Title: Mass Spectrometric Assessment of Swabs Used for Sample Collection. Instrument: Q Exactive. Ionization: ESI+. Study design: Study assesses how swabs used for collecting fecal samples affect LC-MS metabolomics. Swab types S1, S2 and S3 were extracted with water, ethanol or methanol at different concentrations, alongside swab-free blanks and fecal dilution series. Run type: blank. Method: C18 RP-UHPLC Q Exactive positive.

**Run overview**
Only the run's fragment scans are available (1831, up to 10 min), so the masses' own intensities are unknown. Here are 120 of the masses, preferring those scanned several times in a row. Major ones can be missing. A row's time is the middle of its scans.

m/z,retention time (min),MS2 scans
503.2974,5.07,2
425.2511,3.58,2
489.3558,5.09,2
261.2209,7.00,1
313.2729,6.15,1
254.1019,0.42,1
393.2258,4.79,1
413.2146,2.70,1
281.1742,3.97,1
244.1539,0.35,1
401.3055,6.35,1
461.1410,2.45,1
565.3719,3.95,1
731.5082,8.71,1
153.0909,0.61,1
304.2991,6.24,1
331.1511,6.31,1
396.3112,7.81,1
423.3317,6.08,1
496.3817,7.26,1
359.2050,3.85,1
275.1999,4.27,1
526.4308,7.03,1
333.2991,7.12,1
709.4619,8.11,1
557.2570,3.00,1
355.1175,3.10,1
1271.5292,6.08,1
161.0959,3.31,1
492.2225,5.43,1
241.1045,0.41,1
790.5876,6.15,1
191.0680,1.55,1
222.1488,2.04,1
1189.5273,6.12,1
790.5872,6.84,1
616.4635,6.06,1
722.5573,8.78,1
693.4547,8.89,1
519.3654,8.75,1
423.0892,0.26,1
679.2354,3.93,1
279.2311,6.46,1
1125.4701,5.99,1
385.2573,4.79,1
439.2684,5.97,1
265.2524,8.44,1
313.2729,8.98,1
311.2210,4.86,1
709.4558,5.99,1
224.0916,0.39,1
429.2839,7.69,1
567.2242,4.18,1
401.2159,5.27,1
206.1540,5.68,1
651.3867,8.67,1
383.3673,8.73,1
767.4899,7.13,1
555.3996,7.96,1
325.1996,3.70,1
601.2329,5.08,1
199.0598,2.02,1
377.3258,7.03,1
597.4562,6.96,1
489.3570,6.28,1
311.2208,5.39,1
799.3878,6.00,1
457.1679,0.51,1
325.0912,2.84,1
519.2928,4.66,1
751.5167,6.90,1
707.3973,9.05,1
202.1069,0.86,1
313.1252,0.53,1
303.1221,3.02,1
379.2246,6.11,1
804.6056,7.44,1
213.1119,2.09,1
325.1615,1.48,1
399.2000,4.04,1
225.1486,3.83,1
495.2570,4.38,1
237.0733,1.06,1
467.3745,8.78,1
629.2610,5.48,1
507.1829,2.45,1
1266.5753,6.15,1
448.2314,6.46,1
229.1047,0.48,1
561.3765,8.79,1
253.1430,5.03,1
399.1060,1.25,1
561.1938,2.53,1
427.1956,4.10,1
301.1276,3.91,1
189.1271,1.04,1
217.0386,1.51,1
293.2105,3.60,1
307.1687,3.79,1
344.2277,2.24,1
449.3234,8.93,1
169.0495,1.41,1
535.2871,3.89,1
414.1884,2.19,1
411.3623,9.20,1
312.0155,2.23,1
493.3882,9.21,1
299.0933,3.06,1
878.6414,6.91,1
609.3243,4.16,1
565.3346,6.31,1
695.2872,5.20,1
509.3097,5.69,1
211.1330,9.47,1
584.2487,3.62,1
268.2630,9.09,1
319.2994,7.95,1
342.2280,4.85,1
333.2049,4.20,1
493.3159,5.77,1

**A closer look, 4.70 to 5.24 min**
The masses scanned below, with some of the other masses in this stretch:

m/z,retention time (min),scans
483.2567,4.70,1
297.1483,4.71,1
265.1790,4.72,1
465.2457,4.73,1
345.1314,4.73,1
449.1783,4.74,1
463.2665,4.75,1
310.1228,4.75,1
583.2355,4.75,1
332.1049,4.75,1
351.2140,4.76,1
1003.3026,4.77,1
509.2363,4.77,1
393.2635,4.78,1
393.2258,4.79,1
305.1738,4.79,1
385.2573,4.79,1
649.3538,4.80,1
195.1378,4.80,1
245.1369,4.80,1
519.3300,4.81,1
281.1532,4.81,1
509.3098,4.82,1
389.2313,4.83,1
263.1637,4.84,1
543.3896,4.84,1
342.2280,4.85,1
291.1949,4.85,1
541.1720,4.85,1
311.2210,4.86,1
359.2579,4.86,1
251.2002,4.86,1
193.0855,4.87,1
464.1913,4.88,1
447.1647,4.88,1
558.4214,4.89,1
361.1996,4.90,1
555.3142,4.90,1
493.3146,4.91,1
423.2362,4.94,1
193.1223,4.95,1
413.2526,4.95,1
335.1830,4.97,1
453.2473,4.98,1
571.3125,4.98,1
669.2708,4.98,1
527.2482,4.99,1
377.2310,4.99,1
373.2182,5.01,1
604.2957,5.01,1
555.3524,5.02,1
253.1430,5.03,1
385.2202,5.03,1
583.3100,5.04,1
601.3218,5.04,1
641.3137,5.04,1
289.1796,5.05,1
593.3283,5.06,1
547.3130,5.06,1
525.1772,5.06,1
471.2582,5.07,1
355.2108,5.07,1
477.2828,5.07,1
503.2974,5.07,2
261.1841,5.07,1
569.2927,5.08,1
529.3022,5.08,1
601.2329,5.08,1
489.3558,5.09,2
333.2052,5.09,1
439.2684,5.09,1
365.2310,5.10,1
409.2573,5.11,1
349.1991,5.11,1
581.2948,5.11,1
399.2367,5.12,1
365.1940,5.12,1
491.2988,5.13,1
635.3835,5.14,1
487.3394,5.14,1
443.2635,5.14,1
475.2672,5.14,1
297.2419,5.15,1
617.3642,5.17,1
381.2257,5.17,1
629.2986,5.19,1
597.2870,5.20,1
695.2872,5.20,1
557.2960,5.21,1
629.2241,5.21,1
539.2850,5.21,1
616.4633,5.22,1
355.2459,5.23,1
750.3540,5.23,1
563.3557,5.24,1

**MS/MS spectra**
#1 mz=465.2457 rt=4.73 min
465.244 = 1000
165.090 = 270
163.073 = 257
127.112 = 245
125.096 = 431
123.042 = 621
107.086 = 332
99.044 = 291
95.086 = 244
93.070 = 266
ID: Ion C23H38NaO8+, likely [M+Na]+ of C23H38O8; structure open. A better scan would help confirm this. Confidence 0.73.
Peak formulas, by exact mass:
- m/z 93.070 C7H9+
- m/z 95.086 C7H11+
- m/z 99.044 C5H7O2+
- m/z 107.086 C8H11+
- m/z 123.042 C5H8NaO2+
- m/z 127.112 C8H15O+
- m/z 163.073 C8H12NaO2+
- m/z 465.244 C23H38NaO8+ (precursor)

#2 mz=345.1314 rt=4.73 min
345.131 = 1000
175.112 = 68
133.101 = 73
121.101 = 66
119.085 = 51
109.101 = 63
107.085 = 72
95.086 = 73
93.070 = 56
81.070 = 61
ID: Best ion formula, uncertain: C17H22NaO6+. Another ion of the same compound would help confirm this. Confidence 0.67.
Peak formulas, by exact mass:
- m/z 81.070 C6H9+
- m/z 93.070 C7H9+
- m/z 95.086 C7H11+
- m/z 107.085 C8H11+
- m/z 109.101 C8H13+
- m/z 119.085 C9H11+
- m/z 175.112 C12H15O+
- m/z 345.131 C17H22NaO6+ (precursor)

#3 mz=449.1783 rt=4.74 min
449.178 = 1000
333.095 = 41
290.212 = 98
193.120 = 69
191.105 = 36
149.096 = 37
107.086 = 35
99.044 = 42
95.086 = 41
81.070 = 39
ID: Best ion formula, uncertain: C21H30NaO9+. A better scan would help confirm this. Confidence 0.81.
Peak formulas, by exact mass:
- m/z 81.070 C6H9+
- m/z 95.086 C7H11+
- m/z 99.044 C5H7O2+
- m/z 107.086 C8H11+
- m/z 149.096 C10H13O+
- m/z 191.105 C10H16NaO2+
- m/z 193.120 C10H18NaO2+
- m/z 333.095 C15H18NaO7+
- m/z 449.178 C21H30NaO9+ (precursor)

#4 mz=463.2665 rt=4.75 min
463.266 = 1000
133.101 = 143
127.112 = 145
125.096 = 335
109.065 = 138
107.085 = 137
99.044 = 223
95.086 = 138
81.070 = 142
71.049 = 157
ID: Best ion formula, uncertain: C24H40NaO7+. Another ion of the same compound would help confirm this. Confidence 0.86.
Peak formulas, by exact mass:
- m/z 71.049 C4H7O+
- m/z 81.070 C6H9+
- m/z 95.086 C7H11+
- m/z 99.044 C5H7O2+
- m/z 107.085 C8H11+
- m/z 109.065 C7H9O+
- m/z 127.112 C8H15O+
- m/z 463.266 C24H40NaO7+ (precursor)

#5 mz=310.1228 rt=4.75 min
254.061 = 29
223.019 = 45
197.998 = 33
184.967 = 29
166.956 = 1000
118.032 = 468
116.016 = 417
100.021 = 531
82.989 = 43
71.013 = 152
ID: Ion C12H25NO4PS+, likely [M+H]+ of C12H24NO4PS; structure open. Confidence 0.82.
Peak formulas, by exact mass:
- m/z 82.989 H4O3P+
- m/z 100.021 C4H6NS+
- m/z 116.016 C4H6NOS+
- m/z 118.032 C4H8NOS+
- m/z 166.956 C3H4O4PS+
- m/z 223.019 C7H12O4PS+ loss of C5H13N

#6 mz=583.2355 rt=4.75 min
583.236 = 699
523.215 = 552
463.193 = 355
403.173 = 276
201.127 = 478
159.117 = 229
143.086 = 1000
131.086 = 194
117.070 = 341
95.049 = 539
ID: Best ion formula, uncertain: C26H40NaO13+. Confidence 0.74.
Peak formulas, by exact mass:
- m/z 95.049 C6H7O+
- m/z 117.070 C9H9+
- m/z 131.086 C10H11+
- m/z 143.086 C11H11+
- m/z 159.117 C12H15+
- m/z 201.127 C14H17O+
- m/z 403.173 C20H28NaO7+
- m/z 463.193 C22H32NaO9+
- m/z 523.215 C24H36NaO11+ loss of C2H4O2
- m/z 583.236 C26H40NaO13+ (precursor)

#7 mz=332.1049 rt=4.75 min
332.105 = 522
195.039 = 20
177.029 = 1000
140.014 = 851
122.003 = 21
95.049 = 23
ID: Appears at about the same time as scan 5, and the two masses fit one molecule, C12H24NO4PS, as [M+H]+ there and [M+Na]+ here. That would make the ion C12H24NNaO4PS+.
Peak formulas, by exact mass:
- m/z 177.029 C4H11NaO4P+
- m/z 332.105 C12H24NNaO4PS+ (precursor)

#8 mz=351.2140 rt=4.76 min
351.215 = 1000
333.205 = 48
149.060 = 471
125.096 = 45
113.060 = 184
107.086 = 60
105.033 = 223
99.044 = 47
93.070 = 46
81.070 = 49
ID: Best ion formula, uncertain: C18H32NaO5+. Another ion of the same compound would help confirm this. Confidence 0.67.
Peak formulas, by exact mass:
- m/z 81.070 C6H9+
- m/z 93.070 C7H9+
- m/z 99.044 C5H7O2+
- m/z 105.033 C7H5O+
- m/z 107.086 C8H11+
- m/z 113.060 C6H9O2+
- m/z 149.060 C9H9O2+
- m/z 333.205 C18H30NaO4+ loss of H2O
- m/z 351.215 C18H32NaO5+ (precursor)

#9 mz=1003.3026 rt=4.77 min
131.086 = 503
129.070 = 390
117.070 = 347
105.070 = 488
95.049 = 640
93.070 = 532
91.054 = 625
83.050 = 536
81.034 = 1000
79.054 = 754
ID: By mass alone: 131.086 C10H11+, 129.070 C10H9+, 117.070 C9H9+, 105.070 C8H9+, 95.049 C6H7O+, 93.070 C7H9+, 91.054 C7H7+, 83.050 C5H7O+, 81.034 C5H5O+, 79.054 C6H7+. Commonly read as 91.054 (benzyl or tropylium), though other structures fit.

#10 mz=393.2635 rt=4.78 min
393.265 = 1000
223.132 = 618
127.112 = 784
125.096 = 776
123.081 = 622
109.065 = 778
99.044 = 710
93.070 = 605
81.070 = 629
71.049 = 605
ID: Ion formula C23H37O5+; adduct and structure open. Confidence 0.98.
Peak formulas, by exact mass:
- m/z 71.049 C4H7O+
- m/z 81.070 C6H9+
- m/z 93.070 C7H9+
- m/z 99.044 C5H7O2+
- m/z 109.065 C7H9O+
- m/z 127.112 C8H15O+
- m/z 223.132 C13H19O3+
- m/z 393.265 C23H37O5+ (precursor)

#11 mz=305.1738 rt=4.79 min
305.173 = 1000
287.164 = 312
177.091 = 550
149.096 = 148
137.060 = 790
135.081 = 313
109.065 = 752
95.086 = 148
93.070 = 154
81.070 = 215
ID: Best ion formula, uncertain: C18H25O4+. Confidence 0.81.
Peak formulas, by exact mass:
- m/z 81.070 C6H9+
- m/z 93.070 C7H9+
- m/z 95.086 C7H11+
- m/z 109.065 C7H9O+
- m/z 135.081 C9H11O+
- m/z 137.060 C8H9O2+
- m/z 149.096 C10H13O+
- m/z 177.091 C11H13O2+
- m/z 287.164 C18H23O3+ loss of H2O
- m/z 305.173 C18H25O4+ (precursor)

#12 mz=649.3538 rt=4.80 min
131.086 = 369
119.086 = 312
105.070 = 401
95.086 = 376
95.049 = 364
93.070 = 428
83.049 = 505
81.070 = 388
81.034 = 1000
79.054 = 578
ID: Ion formula C35H53O11+; adduct and structure open. Confidence 0.94.
Peak formulas, by exact mass:
- m/z 79.054 C6H7+
- m/z 81.034 C5H5O+
- m/z 81.070 C6H9+
- m/z 83.049 C5H7O+
- m/z 93.070 C7H9+
- m/z 95.049 C6H7O+
- m/z 95.086 C7H11+
- m/z 105.070 C8H9+
- m/z 119.086 C9H11+
- m/z 131.086 C10H11+

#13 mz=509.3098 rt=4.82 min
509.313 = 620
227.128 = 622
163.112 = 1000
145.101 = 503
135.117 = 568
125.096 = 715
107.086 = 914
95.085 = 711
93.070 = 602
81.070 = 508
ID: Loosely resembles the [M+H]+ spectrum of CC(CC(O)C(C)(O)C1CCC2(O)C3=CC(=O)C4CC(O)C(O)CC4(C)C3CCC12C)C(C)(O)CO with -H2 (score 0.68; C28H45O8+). Tentative formulas, best first: C28H45O8+ 0.84. Under C28H45O8+: fragment formulas: 227.128 C12H19O4+, 163.112 C11H15O+, 145.101 C11H13+, 135.117 C10H15+, 107.086 C8H11+, 95.085 C7H11+, 93.070 C7H9+, 81.070 C6H9+.

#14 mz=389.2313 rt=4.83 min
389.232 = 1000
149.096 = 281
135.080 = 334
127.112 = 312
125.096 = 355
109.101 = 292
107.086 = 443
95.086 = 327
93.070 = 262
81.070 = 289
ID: Ion formula C23H33O5+; adduct and structure open. Confidence 0.91.
Peak formulas, by exact mass:
- m/z 81.070 C6H9+
- m/z 93.070 C7H9+
- m/z 95.086 C7H11+
- m/z 107.086 C8H11+
- m/z 109.101 C8H13+
- m/z 127.112 C8H15O+
- m/z 135.080 C9H11O+
- m/z 149.096 C10H13O+
- m/z 389.232 C23H33O5+ (precursor)

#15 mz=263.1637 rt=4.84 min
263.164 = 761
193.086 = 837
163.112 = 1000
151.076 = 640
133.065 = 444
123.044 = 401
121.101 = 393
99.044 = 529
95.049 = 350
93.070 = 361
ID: Ion C16H23O3+, likely [M+H]+ of C16H22O3; structure open. Confidence 0.91.
Peak formulas, by exact mass:
- m/z 93.070 C7H9+
- m/z 95.049 C6H7O+
- m/z 99.044 C5H7O2+
- m/z 123.044 C7H7O2+
- m/z 133.065 C9H9O+
- m/z 151.076 C9H11O2+
- m/z 163.112 C11H15O+
- m/z 193.086 C11H13O3+ loss of C5H10
- m/z 263.164 C16H23O3+ (precursor)

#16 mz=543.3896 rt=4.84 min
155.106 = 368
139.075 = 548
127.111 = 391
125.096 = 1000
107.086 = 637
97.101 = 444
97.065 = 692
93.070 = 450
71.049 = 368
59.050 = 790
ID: Best ion formula, uncertain: C30H55O8+. Confidence 0.51.
Ranked candidates for C30H54O8 [M+H]+:
- CC(C)(O)C1CCC(C)(C2CCC(C)(C(O)CCC(O)C3(C)CCC(C4(C)CCC(C(C)(C)O)O4)O3)O2)O1 0.07
- CC(C)(O)C1CCC(C)(C(O)CCC(C)(O)C2CCC3OC(C4(C)CCC(C(C)(C)O)O4)CCC3(C)O2)O1 (in silico) 0.07
- none of these 0.86
Peak formulas, by exact mass:
- m/z 59.050 C3H7O+
- m/z 71.049 C4H7O+
- m/z 93.070 C7H9+
- m/z 97.065 C6H9O+
- m/z 97.101 C7H13+
- m/z 107.086 C8H11+
- m/z 127.111 C8H15O+
- m/z 139.075 C8H11O2+
- m/z 155.106 C9H15O2+

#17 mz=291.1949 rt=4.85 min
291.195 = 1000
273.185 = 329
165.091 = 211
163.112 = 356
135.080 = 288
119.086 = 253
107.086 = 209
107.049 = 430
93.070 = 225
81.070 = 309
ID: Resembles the [M+H-2H2O]+ spectrum of FA 18:2;O3 (m/z 293.2111); the precursor differs by -H2. That gives C18H27O3+. Treat the relationship as a lead only.
Peak formulas, by exact mass:
- m/z 81.070 C6H9+
- m/z 93.070 C7H9+
- m/z 107.049 C7H7O+
- m/z 107.086 C8H11+
- m/z 119.086 C9H11+
- m/z 135.080 C9H11O+
- m/z 163.112 C11H15O+
- m/z 273.185 C18H25O2+ loss of H2O
- m/z 291.195 C18H27O3+ (precursor)

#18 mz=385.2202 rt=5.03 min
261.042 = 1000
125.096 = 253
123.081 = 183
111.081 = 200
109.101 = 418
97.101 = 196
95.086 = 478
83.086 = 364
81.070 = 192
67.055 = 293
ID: By mass alone: 111.081 C7H11O+, 109.101 C8H13+, 97.101 C7H13+, 95.086 C7H11+, 83.086 C6H11+, 81.070 C6H9+, 67.055 C5H7+.

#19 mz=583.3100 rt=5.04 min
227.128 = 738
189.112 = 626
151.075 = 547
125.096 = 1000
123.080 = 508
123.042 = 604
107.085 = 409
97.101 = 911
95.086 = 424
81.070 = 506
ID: By mass alone: 107.085 C8H11+, 97.101 C7H13+, 95.086 C7H11+, 81.070 C6H9+.

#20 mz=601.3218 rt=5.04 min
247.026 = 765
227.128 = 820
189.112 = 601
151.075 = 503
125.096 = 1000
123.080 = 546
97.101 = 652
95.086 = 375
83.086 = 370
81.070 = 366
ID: By mass alone: 97.101 C7H13+, 95.086 C7H11+, 83.086 C6H11+, 81.070 C6H9+.

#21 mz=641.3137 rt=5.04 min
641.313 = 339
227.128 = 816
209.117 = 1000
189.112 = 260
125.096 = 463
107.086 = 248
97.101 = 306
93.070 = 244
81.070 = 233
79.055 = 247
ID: Ion C30H50NaO13+, likely [M+Na]+ of C30H50O13; structure open. Another ion of the same compound would help confirm this. Confidence 0.73.
Peak formulas, by exact mass:
- m/z 79.055 C6H7+
- m/z 81.070 C6H9+
- m/z 93.070 C7H9+
- m/z 97.101 C7H13+
- m/z 107.086 C8H11+
- m/z 189.112 C9H17O4+
- m/z 209.117 C12H17O3+
- m/z 227.128 C12H19O4+
- m/z 641.313 C30H50NaO13+ (precursor)

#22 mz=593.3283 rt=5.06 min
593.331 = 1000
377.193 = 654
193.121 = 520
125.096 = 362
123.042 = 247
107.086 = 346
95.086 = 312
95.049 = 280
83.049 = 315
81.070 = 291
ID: Tentative formulas, best first: C30H50NaO10+ 0.27. By mass alone: 107.086 C8H11+, 95.086 C7H11+, 95.049 C6H7O+, 83.049 C5H7O+, 81.070 C6H9+.

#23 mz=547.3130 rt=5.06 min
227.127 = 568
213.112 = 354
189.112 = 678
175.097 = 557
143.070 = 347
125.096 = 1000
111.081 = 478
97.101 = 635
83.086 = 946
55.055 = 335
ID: Best ion formula, uncertain: C27H47O11+.
Peak formulas, by exact mass:
- m/z 55.055 C4H7+
- m/z 83.086 C6H11+
- m/z 97.101 C7H13+
- m/z 111.081 C7H11O+
- m/z 143.070 C7H11O3+
- m/z 175.097 C8H15O4+
- m/z 189.112 C9H17O4+
- m/z 213.112 C11H17O4+
- m/z 227.127 C12H19O4+

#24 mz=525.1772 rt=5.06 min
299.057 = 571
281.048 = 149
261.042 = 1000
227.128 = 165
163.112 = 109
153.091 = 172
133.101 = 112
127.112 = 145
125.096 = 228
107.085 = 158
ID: Tentative formulas, best first: C32H26N2NaO4+ 0.46. By mass alone: 163.112 C11H15O+, 127.112 C8H15O+, 107.085 C8H11+.

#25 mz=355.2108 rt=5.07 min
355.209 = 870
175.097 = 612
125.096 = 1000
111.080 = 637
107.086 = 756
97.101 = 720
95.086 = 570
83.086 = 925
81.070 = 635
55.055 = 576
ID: Tentative formulas, best first: C19H31O6+ 0.87. Under C19H31O6+: peaks explained: 175.097 C8H15O4+, 111.080 C7H11O+, 107.086 C8H11+, 97.101 C7H13+, 95.086 C7H11+, 83.086 C6H11+, 81.070 C6H9+, 55.055 C4H7+.

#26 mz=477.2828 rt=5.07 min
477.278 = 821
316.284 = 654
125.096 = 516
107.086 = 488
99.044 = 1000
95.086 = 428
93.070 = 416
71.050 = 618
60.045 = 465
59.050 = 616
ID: By mass alone: 107.086 C8H11+, 99.044 C5H7O2+, 95.086 C7H11+, 93.070 C7H9+, 71.050 C4H7O+, 60.045 C2H6NO+, 59.050 C3H7O+.

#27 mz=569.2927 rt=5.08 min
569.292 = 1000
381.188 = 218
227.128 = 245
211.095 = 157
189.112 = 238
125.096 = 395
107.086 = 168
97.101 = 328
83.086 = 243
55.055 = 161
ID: Best ion formula, uncertain: C27H46NaO11+. Confidence 0.57.
Peak formulas, by exact mass:
- m/z 55.055 C4H7+
- m/z 83.086 C6H11+
- m/z 97.101 C7H13+
- m/z 107.086 C8H11+
- m/z 189.112 C9H17O4+
- m/z 211.095 C9H16NaO4+
- m/z 227.128 C12H19O4+
- m/z 381.188 C18H30NaO7+
- m/z 569.292 C27H46NaO11+ (precursor)

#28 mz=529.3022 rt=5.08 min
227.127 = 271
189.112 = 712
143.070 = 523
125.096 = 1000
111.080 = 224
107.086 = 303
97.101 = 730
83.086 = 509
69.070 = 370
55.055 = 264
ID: Best ion formula, uncertain: C27H45O10+. Another ion of the same compound would help confirm this. Confidence 0.67.
Peak formulas, by exact mass:
- m/z 55.055 C4H7+
- m/z 69.070 C5H9+
- m/z 83.086 C6H11+
- m/z 97.101 C7H13+
- m/z 107.086 C8H11+
- m/z 111.080 C7H11O+
- m/z 143.070 C7H11O3+
- m/z 189.112 C9H17O4+
- m/z 227.127 C12H19O4+

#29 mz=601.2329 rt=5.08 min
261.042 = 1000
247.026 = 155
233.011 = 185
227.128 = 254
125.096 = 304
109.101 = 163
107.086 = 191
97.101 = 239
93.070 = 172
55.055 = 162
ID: Tentative formulas, best first: C37H33N2O6+ 0.20. By mass alone: 109.101 C8H13+, 107.086 C8H11+, 97.101 C7H13+, 93.070 C7H9+, 55.055 C4H7+.

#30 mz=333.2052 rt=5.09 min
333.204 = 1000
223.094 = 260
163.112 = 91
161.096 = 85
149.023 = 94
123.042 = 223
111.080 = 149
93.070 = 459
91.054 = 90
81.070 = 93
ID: Best ion formula, uncertain: C18H30NaO4+. Confidence 0.77.
Peak formulas, by exact mass:
- m/z 81.070 C6H9+
- m/z 91.054 C7H7+
- m/z 93.070 C7H9+
- m/z 111.080 C7H11O+
- m/z 123.042 C5H8NaO2+
- m/z 161.096 C11H13O+
- m/z 163.112 C11H15O+
- m/z 223.094 C10H16NaO4+
- m/z 333.204 C18H30NaO4+ (precursor)

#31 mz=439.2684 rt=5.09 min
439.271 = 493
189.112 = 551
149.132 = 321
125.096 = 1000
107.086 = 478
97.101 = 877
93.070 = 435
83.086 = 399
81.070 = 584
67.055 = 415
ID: Best ion formula, uncertain: C24H39O7+. Confidence 0.74.
Peak formulas, by exact mass:
- m/z 67.055 C5H7+
- m/z 81.070 C6H9+
- m/z 83.086 C6H11+
- m/z 93.070 C7H9+
- m/z 97.101 C7H13+
- m/z 107.086 C8H11+
- m/z 149.132 C11H17+
- m/z 189.112 C9H17O4+
- m/z 439.271 C24H39O7+ (precursor)

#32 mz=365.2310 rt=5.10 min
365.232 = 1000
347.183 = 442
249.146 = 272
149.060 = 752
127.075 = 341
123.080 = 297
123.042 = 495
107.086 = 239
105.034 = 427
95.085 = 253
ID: Best ion formula, uncertain: C19H34NaO5+. Another ion of the same compound would help confirm this. Confidence 0.57.
Peak formulas, by exact mass:
- m/z 95.085 C7H11+
- m/z 105.034 C7H5O+
- m/z 107.086 C8H11+
- m/z 123.042 C5H8NaO2+
- m/z 127.075 C7H11O2+
- m/z 149.060 C9H9O2+
- m/z 249.146 C13H22NaO3+
- m/z 365.232 C19H34NaO5+ (precursor)

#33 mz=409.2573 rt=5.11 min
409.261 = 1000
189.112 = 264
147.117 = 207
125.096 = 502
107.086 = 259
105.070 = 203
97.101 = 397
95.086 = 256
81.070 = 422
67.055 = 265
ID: Best ion formula, uncertain: C23H37O6+. Another ion of the same compound would help confirm this. Confidence 0.79.
Peak formulas, by exact mass:
- m/z 67.055 C5H7+
- m/z 81.070 C6H9+
- m/z 95.086 C7H11+
- m/z 97.101 C7H13+
- m/z 105.070 C8H9+
- m/z 107.086 C8H11+
- m/z 147.117 C11H15+
- m/z 189.112 C9H17O4+
- m/z 409.261 C23H37O6+ (precursor)

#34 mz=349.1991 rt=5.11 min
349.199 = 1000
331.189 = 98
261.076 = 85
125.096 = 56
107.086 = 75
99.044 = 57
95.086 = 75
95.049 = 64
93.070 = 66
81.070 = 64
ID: Best ion formula, uncertain: C18H30NaO5+. Another ion of the same compound would help confirm this. Confidence 0.83.
Peak formulas, by exact mass:
- m/z 81.070 C6H9+
- m/z 93.070 C7H9+
- m/z 95.049 C6H7O+
- m/z 95.086 C7H11+
- m/z 99.044 C5H7O2+
- m/z 107.086 C8H11+
- m/z 331.189 C18H28NaO4+ loss of H2O
- m/z 349.199 C18H30NaO5+ (precursor)

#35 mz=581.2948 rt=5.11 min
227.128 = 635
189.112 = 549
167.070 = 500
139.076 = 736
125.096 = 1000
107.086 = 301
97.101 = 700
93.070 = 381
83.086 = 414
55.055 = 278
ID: Tentative formulas, best first: C30H45O11+ 0.85. Under C30H45O11+: fragments: 227.128 C12H19O4+, 189.112 C9H17O4+, 167.070 C9H11O3+, 139.076 C8H11O2+, 107.086 C8H11+, 97.101 C7H13+, 93.070 C7H9+, 83.086 C6H11+, 55.055 C4H7+.

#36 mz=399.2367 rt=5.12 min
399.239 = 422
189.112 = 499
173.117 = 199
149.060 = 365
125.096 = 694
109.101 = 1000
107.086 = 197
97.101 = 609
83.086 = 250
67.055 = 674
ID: Ion C21H35O7+, likely [M+H]+ of C21H34O7; structure open. Confidence 0.71.
Peak formulas, by exact mass:
- m/z 67.055 C5H7+
- m/z 83.086 C6H11+
- m/z 97.101 C7H13+
- m/z 107.086 C8H11+
- m/z 109.101 C8H13+
- m/z 149.060 C9H9O2+
- m/z 173.117 C9H17O3+
- m/z 189.112 C9H17O4+
- m/z 399.239 C21H35O7+ (precursor)

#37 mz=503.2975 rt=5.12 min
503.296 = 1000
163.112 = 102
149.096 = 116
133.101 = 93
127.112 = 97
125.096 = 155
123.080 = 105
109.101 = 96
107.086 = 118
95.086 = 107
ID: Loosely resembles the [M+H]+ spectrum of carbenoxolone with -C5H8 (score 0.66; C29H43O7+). Tentative formulas, best first: C29H43O7+ 0.25; C27H44NaO7+ 0.14. By mass alone: 163.112 C11H15O+, 149.096 C10H13O+, 127.112 C8H15O+, 109.101 C8H13+, 107.086 C8H11+, 95.086 C7H11+.

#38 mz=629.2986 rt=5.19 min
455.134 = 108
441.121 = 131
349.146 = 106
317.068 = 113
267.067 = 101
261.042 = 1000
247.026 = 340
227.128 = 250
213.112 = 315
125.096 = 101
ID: Unknown.

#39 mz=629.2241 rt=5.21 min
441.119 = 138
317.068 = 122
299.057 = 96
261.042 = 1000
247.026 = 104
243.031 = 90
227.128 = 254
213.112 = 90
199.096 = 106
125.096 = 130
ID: Unknown.

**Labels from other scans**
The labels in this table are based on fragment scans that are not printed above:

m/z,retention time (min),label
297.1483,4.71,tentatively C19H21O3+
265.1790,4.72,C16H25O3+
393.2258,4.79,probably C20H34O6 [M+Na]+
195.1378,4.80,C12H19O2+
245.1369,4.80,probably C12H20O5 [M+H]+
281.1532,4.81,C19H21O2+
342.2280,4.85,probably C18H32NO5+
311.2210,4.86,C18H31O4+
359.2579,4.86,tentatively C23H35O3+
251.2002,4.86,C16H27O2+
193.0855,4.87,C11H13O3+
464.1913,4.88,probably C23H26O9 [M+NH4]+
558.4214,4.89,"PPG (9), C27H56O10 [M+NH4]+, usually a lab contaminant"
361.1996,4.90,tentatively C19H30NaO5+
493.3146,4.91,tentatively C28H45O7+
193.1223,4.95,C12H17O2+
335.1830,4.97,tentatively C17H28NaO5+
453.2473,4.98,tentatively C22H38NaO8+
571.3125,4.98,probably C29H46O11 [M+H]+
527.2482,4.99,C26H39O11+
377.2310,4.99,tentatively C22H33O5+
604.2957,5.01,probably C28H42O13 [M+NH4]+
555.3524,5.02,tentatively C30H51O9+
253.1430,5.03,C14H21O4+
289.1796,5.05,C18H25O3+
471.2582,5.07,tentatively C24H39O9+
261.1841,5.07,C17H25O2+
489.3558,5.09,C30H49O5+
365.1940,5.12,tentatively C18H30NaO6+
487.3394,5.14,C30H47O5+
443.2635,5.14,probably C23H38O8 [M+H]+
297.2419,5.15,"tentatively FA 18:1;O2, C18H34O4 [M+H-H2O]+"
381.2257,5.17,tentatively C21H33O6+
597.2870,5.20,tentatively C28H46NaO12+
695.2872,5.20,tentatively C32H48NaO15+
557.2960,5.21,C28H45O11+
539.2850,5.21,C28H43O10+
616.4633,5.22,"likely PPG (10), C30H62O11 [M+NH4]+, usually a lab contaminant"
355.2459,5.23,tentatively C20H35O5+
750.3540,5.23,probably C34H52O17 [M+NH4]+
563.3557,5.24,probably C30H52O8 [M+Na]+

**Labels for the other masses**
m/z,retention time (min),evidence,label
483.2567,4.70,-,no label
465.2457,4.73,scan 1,probably C23H38O8 [M+Na]+
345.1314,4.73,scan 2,tentatively C17H22NaO6+
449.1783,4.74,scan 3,tentatively C21H30NaO9+
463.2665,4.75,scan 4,tentatively C24H40NaO7+
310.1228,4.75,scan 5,probably C12H24NO4PS [M+H]+
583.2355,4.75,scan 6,tentatively C26H40NaO13+
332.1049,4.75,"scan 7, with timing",probably [M+Na]+ of the molecule that gives 310.1228 (C12H24NO4PS)
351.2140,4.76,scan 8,tentatively C18H32NaO5+
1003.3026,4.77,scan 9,no label
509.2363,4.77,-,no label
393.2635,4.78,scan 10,C23H37O5+
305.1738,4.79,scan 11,tentatively C18H25O4+
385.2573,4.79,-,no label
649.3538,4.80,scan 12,C35H53O11+
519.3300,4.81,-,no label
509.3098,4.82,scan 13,no label
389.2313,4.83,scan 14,C23H33O5+
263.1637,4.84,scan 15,probably C16H22O3 [M+H]+
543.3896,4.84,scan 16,tentatively C30H55O8+
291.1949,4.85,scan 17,C18H27O3+
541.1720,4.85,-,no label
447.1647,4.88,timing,probably [M+H]+ of the molecule that gives 464.1913 (C23H26O9)
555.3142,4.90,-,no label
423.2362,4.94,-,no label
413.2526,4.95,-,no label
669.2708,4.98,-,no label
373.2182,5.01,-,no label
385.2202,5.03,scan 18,no label
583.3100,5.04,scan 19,no label
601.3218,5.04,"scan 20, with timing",probably [M+H-H2O]+ of the molecule that gives 641.3137 (C30H50O13)
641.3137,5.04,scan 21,probably C30H50O13 [M+Na]+
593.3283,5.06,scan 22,no label
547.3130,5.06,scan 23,tentatively C27H47O11+
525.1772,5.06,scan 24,no label
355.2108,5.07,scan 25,no label
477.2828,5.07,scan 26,no label
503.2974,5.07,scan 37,no label
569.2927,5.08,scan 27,tentatively C27H46NaO11+
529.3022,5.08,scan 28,tentatively C27H45O10+
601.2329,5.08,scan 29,no label
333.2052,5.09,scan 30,tentatively C18H30NaO4+
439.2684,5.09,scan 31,tentatively C24H39O7+
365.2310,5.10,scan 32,tentatively C19H34NaO5+
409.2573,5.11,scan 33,tentatively C23H37O6+
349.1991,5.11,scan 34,tentatively C18H30NaO5+
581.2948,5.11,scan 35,no label
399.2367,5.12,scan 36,probably C21H34O7 [M+H]+
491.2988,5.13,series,"likely an ethoxylated polymer, one of a series with steps of C2H4O"
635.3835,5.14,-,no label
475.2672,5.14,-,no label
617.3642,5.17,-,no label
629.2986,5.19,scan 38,no label
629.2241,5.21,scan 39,no label

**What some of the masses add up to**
- At 4.75 min, 2 masses probably come from one molecule, C12H24NO4PS: 310.1228 [M+H]+ and 332.1049 [M+Na]+.
- At 4.88 min, 2 masses probably come from one molecule, C23H26O9: 464.1913 [M+NH4]+ and 447.1647 [M+H]+.
- At 5.04 min, 2 masses probably come from one molecule, C30H50O13: 641.3137 [M+Na]+ and 601.3218 [M+H-H2O]+.